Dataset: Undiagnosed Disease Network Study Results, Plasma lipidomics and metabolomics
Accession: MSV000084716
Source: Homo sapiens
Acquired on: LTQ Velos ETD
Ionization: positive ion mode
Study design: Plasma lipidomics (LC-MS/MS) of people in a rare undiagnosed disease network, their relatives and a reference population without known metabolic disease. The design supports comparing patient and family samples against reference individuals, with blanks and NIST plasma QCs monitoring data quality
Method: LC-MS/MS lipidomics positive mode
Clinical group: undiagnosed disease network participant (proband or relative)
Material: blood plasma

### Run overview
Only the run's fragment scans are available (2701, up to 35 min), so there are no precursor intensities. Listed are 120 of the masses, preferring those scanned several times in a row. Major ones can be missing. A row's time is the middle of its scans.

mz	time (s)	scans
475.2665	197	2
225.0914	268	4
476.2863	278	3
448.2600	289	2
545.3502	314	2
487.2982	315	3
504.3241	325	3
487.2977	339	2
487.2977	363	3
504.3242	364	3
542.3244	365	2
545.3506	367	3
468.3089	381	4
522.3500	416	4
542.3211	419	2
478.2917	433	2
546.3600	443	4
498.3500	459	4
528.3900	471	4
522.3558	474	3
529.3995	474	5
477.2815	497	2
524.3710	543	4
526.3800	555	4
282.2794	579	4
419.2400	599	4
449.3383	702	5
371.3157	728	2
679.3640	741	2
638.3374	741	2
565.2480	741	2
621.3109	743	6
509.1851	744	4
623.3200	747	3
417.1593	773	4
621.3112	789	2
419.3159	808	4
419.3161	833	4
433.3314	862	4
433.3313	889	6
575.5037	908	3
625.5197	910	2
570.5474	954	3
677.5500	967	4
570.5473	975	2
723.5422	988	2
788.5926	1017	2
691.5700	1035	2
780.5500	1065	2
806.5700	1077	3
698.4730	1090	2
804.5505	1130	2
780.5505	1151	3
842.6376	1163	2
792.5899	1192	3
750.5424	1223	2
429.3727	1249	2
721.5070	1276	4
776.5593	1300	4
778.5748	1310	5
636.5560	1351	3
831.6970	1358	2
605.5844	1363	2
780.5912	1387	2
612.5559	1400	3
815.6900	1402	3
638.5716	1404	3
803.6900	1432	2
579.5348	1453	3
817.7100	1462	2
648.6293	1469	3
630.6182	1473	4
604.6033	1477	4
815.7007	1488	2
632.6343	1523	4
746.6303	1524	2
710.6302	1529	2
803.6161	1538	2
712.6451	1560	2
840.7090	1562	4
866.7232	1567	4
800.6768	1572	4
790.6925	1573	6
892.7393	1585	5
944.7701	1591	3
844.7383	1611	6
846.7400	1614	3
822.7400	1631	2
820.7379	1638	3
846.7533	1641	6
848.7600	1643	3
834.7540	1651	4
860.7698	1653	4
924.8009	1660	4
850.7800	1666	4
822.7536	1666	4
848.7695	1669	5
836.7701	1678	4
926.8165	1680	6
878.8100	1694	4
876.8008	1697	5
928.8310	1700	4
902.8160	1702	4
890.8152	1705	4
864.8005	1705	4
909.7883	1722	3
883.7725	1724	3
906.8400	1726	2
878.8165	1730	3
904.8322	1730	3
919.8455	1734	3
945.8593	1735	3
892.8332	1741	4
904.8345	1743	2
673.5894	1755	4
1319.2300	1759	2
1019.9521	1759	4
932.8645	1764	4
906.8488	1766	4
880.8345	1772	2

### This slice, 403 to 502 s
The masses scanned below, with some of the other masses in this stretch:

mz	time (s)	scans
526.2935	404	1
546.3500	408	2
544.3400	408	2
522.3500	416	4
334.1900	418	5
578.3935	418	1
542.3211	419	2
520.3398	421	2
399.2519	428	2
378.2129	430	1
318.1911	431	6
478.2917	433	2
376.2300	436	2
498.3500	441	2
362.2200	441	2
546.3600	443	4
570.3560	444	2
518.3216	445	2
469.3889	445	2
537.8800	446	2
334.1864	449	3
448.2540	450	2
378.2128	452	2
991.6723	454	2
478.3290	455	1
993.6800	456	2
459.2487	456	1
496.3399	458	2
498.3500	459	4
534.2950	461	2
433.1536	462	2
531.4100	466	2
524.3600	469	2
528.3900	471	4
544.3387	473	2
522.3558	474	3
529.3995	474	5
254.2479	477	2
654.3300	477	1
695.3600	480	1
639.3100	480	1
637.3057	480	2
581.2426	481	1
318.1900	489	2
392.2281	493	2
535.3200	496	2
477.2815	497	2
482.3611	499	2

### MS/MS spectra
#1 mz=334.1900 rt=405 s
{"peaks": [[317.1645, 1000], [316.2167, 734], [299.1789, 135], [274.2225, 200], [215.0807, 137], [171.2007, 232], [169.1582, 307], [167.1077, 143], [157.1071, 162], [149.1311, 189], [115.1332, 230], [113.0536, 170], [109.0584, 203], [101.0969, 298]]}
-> Neutral losses: NH3 to 317.1645. Small ions: 101.0969 C6H13O+.

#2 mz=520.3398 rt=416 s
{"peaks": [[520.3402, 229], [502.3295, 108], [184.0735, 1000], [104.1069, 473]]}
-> Fragments are those of a lysophosphatidylcholine. Mass fits LPC 18:2, C26H50NO7P, as [M+H]+. Double-bond position and branching are not determined.
Annotated peaks: 520.3402 = C26H51NO7P+ precursor; 502.3295 = C26H49NO6P+ loss of H2O; 184.0735 = C5H15NO4P+; 104.1069 = C5H14NO+

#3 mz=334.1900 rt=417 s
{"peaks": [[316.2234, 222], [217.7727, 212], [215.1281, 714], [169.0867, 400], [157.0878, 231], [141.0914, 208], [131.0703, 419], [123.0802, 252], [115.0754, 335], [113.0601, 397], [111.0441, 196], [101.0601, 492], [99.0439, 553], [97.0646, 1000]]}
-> Small ions: 169.0867 C9H13O3+, 141.0914 C8H13O2+, 131.0703 C6H11O3+, 115.0754 C6H11O2+, 113.0601 C6H9O2+, 111.0441 C6H7O2+, 101.0601 C5H9O2+.

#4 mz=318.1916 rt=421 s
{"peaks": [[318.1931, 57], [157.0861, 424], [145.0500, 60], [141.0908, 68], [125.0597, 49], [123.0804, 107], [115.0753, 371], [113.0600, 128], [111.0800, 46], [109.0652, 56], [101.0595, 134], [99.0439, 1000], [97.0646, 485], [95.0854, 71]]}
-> Ion C15H28NO6+, likely [M+NH4]+ of C15H24O6; structure open. Estimated probability 0.88.
Annotated peaks: 318.1931 = C15H28NO6+ precursor; 157.0861 = C8H13O3+; 145.0500 = C6H9O4+; 141.0908 = C8H13O2+; 125.0597 = C7H9O2+; 123.0804 = C8H11O+; 115.0753 = C6H11O2+; 113.0600 = C6H9O2+; 111.0800 = C7H11O+; 109.0652 = C7H9O+; 101.0595 = C5H9O2+; 99.0439 = C5H7O2+; 97.0646 = C6H9O+; 95.0854 = C7H11+
Ranked candidates for C15H24O6 [M+NH4]+: CC=COC1C(C2COC(C)(C)O2)OC2OC(C)(C)OC21 11%; something else 89%

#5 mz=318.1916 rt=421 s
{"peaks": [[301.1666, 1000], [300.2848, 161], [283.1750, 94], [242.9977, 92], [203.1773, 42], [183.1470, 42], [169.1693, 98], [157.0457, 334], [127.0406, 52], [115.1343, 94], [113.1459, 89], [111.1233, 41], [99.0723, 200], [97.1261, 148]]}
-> The ion is C15H28NO6+. A better scan would help confirm this.

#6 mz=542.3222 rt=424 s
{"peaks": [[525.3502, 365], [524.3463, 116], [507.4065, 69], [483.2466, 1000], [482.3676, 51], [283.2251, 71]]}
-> Elutes with scan 2, and the two masses fit one molecule, C26H50NO7P, as [M+H]+ there and [M+Na]+ here. The ion is then C26H50NNaO7P+.
Annotated peaks: 483.2466 = C23H41NaO7P+ loss of C3H9N; 283.2251 = C15H32NaO3+

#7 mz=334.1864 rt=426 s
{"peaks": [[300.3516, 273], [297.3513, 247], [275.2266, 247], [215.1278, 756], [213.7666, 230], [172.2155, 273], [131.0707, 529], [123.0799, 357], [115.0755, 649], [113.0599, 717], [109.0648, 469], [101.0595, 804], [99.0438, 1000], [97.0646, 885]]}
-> Ion C15H28NO7+, likely [M+NH4]+ of C15H24O7; structure open. A better scan would help confirm this. Estimated probability 0.75.
Annotated peaks: 215.1278 = C11H19O4+; 131.0707 = C6H11O3+; 123.0799 = C8H11O+; 115.0755 = C6H11O2+; 113.0599 = C6H9O2+; 109.0648 = C7H9O+; 101.0595 = C5H9O2+; 99.0438 = C5H7O2+; 97.0646 = C6H9O+

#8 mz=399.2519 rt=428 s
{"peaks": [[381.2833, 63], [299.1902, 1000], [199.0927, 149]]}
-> The ion is C18H40O7P+. A better scan would help confirm this. Much of the strong signal is not assigned to this ion.

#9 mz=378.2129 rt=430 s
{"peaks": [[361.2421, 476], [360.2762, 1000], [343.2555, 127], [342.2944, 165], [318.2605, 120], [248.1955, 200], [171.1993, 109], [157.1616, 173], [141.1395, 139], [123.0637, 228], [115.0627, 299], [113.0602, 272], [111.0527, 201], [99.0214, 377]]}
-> Tentative composition C17H32NO8+. A better scan would help confirm this.

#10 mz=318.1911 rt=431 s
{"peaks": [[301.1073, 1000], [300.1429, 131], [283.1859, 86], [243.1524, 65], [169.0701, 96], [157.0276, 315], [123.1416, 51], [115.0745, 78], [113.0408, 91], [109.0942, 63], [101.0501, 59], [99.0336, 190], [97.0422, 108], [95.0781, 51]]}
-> The ion is C15H28NO6+. A better scan would help confirm this. Much of the strong signal is not assigned to this ion.

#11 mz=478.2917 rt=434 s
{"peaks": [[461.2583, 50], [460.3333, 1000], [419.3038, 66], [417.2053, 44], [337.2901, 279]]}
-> The ion is C23H45NO7P+. A better scan would help confirm this.

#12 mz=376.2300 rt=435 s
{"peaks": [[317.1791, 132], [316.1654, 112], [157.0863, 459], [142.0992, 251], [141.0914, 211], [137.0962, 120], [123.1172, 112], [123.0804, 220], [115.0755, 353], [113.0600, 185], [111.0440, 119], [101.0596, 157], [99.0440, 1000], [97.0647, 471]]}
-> Ranked ion formulas (unconfirmed): C16H35NNaO7+, score 0.82. The first would be C16H35NO7 as [M+Na]+. If C16H35NNaO7+: peaks explained: 157.0863 C8H13O3+, 141.0914 C8H13O2+, 137.0962 C9H13O+, 123.1172 C9H15+, 123.0804 C8H11O+, 115.0755 C6H11O2+, 113.0600 C6H9O2+, 111.0440 C6H7O2+, 101.0596 C5H9O2+, 99.0440 C5H7O2+, 97.0647 C6H9O+.

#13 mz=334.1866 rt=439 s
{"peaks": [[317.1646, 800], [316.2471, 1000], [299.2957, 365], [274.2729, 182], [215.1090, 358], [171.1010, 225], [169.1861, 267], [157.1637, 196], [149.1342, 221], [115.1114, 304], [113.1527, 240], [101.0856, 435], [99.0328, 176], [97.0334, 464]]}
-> Tentative composition C15H28NO7+. A better scan would help confirm this.

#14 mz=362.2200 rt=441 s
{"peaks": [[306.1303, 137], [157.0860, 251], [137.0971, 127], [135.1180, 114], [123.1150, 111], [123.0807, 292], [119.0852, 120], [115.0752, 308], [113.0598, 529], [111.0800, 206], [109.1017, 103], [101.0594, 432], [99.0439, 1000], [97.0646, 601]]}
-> Small ions: 157.0860 C8H13O3+, 123.0807 C8H11O+, 119.0852 C9H11+, 115.0752 C6H11O2+, 113.0598 C6H9O2+, 109.1017 C8H13+.

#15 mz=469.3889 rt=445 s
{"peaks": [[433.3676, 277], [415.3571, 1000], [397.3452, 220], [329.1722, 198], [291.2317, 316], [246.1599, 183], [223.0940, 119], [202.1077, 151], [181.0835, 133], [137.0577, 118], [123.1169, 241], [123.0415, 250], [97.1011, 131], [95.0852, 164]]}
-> Tentative composition C28H53O5+. Estimated probability 0.55.
Annotated peaks: 433.3676 = C28H49O3+ loss of 2 H2O; 415.3571 = C28H47O2+ loss of 3 H2O; 397.3452 = C28H45O+; 123.1169 = C9H15+; 97.1011 = C7H13+; 95.0852 = C7H11+
Ranked candidates for C28H52O5 [M+H]+: CC(C)(CO)CCCC1CCCC(CCC2CCCC(CCCC(C)(C)C(=O)O)C2O)C1O 23%; CC(CCCC(C)(O)CCCC(C)C(=O)O)CCCC1(C)CCC2CC(O)C(C)C(C)C2O1 7%; CC(CCCC(C)(O)CCCC(C)(O)CCCC(C)C(=O)O)CCC1=CC(O)C(C)C(C)C1 4%; something else 66%

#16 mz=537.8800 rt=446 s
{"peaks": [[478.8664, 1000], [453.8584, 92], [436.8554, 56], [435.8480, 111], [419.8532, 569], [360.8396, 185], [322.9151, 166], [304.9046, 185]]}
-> Reads as inorganic or metal-containing ion. Estimated probability 0.80.

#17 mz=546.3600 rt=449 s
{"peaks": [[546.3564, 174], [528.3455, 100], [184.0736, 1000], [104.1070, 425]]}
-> Small ions: 104.1070 C5H14NO+. Ranked ion formulas (unconfirmed): C35H48NO4+, score 0.47.

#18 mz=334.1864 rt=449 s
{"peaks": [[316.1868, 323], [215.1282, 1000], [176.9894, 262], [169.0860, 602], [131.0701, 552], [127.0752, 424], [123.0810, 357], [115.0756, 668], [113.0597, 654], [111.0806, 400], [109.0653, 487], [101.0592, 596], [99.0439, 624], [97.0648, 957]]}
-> Ion C15H28NO7+, likely [M+NH4]+ of C15H24O7; structure open. A better scan would help confirm this. Estimated probability 0.71.
Annotated peaks: 215.1282 = C11H19O4+; 169.0860 = C9H13O3+; 131.0701 = C6H11O3+; 127.0752 = C7H11O2+; 123.0810 = C8H11O+; 115.0756 = C6H11O2+; 113.0597 = C6H9O2+; 111.0806 = C7H11O+; 109.0653 = C7H9O+; 101.0592 = C5H9O2+; 99.0439 = C5H7O2+; 97.0648 = C6H9O+

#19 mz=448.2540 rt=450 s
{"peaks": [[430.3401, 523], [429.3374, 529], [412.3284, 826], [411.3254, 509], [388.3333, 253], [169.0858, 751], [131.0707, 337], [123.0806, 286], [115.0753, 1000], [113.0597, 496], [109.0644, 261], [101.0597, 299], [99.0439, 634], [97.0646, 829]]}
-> Small ions: 131.0707 C6H11O3+, 123.0806 C8H11O+, 115.0753 C6H11O2+, 113.0597 C6H9O2+, 101.0597 C5H9O2+.

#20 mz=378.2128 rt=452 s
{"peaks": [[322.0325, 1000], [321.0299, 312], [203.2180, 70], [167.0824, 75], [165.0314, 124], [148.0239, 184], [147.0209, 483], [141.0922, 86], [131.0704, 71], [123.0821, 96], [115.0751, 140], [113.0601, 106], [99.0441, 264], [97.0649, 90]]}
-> Small ions: 131.0704 C6H11O3+, 113.0601 C6H9O2+, 99.0441 C5H7O2+, 97.0649 C6H9O+.

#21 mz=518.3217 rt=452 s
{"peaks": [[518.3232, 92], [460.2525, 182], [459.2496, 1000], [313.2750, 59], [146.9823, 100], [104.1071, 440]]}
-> Probably LPC 16:0, C24H50NO7P, as [M+Na]+. Estimated probability 0.72.
Annotated peaks: 518.3232 = C24H50NNaO7P+ precursor; 459.2496 = C21H41NaO7P+ loss of C3H9N; 313.2750 = C19H37O3+; 146.9823 = C2H5NaO4P+; 104.1071 = C5H14NO+

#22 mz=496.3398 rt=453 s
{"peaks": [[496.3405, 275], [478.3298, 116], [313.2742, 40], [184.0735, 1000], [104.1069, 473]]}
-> Lipid: LPC 16:0 (C24H50NO7P, [M+H]+).
Annotated peaks: 496.3405 = C24H51NO7P+ precursor; 478.3298 = C24H49NO6P+ loss of H2O; 313.2742 = C19H37O3+; 184.0735 = C5H15NO4P+; 104.1069 = C5H14NO+

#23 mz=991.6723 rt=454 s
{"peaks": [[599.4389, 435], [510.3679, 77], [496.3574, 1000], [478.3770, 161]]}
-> Appears at about the same time as scan 22, and the two masses fit one molecule, C24H50NO7P, as [M+H]+ there and [2M+H]+ here. The ion is then C48H101N2O14P2+.

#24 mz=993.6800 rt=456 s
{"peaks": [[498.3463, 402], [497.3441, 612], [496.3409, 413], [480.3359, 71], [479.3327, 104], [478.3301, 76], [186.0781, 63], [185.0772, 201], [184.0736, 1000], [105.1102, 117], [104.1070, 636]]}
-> Tentative composition C48H101N2O14P2+. The selected precursor is its M+2 isotope peak. Estimated probability 0.77.

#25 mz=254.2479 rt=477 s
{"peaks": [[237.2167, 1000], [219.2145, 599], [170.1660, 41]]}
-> Tentative composition C16H32NO+. Much of the strong signal is not assigned to this ion.

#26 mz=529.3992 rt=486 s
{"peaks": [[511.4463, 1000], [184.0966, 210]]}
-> Tentative composition C32H53N2O4+. Much of the strong signal is not assigned to this ion.

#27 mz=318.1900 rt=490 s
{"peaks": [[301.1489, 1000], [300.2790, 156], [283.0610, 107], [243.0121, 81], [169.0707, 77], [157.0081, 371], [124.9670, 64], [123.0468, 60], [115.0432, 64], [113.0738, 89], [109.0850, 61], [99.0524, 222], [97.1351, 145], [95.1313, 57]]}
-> The ion is C15H28NO6+. A better scan would help confirm this. Much of the strong signal is not assigned to this ion.

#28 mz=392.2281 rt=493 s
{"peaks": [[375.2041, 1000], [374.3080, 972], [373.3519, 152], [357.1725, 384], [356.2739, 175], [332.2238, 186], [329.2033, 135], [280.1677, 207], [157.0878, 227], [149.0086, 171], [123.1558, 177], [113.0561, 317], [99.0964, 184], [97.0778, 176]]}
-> Tentative composition C18H34NO8+. A better scan would help confirm this.

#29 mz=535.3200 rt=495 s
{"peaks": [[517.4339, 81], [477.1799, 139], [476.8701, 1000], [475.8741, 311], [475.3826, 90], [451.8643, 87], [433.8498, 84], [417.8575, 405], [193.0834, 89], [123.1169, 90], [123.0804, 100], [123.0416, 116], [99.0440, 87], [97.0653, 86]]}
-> Small ions: 123.1169 C9H15+, 123.0804 C8H11O+, 99.0440 C5H7O2+, 97.0653 C6H9O+.

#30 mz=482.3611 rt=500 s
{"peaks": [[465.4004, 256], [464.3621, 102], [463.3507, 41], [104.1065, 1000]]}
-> A weak lead: LPC O-16:0, C24H52NO6P, [M+H]+. Estimated probability 0.65.
Annotated peaks: 104.1065 = C5H14NO+

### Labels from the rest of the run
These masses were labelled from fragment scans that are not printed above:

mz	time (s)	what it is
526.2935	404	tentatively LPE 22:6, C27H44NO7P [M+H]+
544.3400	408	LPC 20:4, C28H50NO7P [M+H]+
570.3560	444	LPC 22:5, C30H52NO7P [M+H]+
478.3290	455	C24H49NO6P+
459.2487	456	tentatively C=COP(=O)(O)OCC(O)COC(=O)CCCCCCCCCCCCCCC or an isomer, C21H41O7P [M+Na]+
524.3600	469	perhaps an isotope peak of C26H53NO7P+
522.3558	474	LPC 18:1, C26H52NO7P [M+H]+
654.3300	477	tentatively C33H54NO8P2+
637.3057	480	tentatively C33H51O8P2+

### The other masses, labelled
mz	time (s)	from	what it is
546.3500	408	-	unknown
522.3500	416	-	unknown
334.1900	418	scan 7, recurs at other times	probably C15H24O7 [M+NH4]+ (perhaps background, or a peak's tail)
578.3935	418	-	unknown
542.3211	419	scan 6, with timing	probably [M+Na]+ of the molecule that gives 520.3398 (LPC 18:2)
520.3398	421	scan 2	LPC 18:2, C26H50NO7P [M+H]+
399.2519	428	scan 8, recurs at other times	probably C18H40O7P+ (the spectrum may be mixed) (perhaps background, or a peak's tail)
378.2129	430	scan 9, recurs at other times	tentatively C17H32NO8+ (perhaps background, or a peak's tail)
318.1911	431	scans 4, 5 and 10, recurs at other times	probably C15H24O6 [M+NH4]+ (perhaps background, or a peak's tail)
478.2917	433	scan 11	probably C23H45NO7P+
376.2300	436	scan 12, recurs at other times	unknown (perhaps background, or a peak's tail)
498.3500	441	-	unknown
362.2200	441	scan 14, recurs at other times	unknown (perhaps background, or a peak's tail)
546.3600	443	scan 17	unknown
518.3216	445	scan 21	likely LPC 16:0, C24H50NO7P [M+Na]+
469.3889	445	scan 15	tentatively C28H53O5+
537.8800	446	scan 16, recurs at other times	probably an inorganic or metal-containing ion (perhaps background, or a peak's tail)
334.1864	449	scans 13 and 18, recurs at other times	probably C15H24O7 [M+NH4]+ (perhaps background, or a peak's tail)
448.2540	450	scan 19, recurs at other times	unknown (perhaps background, or a peak's tail)
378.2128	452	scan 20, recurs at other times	unknown (perhaps background, or a peak's tail)
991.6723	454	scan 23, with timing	probably [2M+H]+ of the molecule that gives 496.3399 (LPC 16:0)
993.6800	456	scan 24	perhaps an isotope peak of C48H101N2O14P2+
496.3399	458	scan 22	LPC 16:0, C24H50NO7P [M+H]+
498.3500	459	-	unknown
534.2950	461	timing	probably [M+K]+ of the molecule that gives 496.3399 (LPC 16:0)
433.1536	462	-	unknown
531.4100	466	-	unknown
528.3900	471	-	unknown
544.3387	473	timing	probably [M+Na]+ of the molecule that gives 522.3558 (LPC 18:1)
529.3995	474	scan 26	tentatively C32H53N2O4+ (the spectrum may be mixed)
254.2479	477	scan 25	tentatively C16H32NO+ (the spectrum may be mixed)
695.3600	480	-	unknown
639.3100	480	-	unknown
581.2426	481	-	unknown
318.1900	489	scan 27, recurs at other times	probably C15H28NO6+ (the spectrum may be mixed) (perhaps background, or a peak's tail)
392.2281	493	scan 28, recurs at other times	tentatively C18H34NO8+ (perhaps background, or a peak's tail)
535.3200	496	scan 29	unknown
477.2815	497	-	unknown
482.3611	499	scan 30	tentatively LPC O-16:0, C24H52NO6P [M+H]+

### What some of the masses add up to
- At 421 s, 2 masses probably come from one molecule, LPC 18:2 (C26H50NO7P): 520.3398 [M+H]+ and 542.3211 [M+Na]+.
- At 458 s, 3 masses probably come from one molecule, LPC 16:0 (C24H50NO7P): 496.3399 [M+H]+, 534.2950 [M+K]+ and 991.6723 [2M+H]+.
- At 474 s, 2 masses probably come from one molecule, LPC 18:1 (C26H52NO7P): 522.3558 [M+H]+ and 544.3387 [M+Na]+.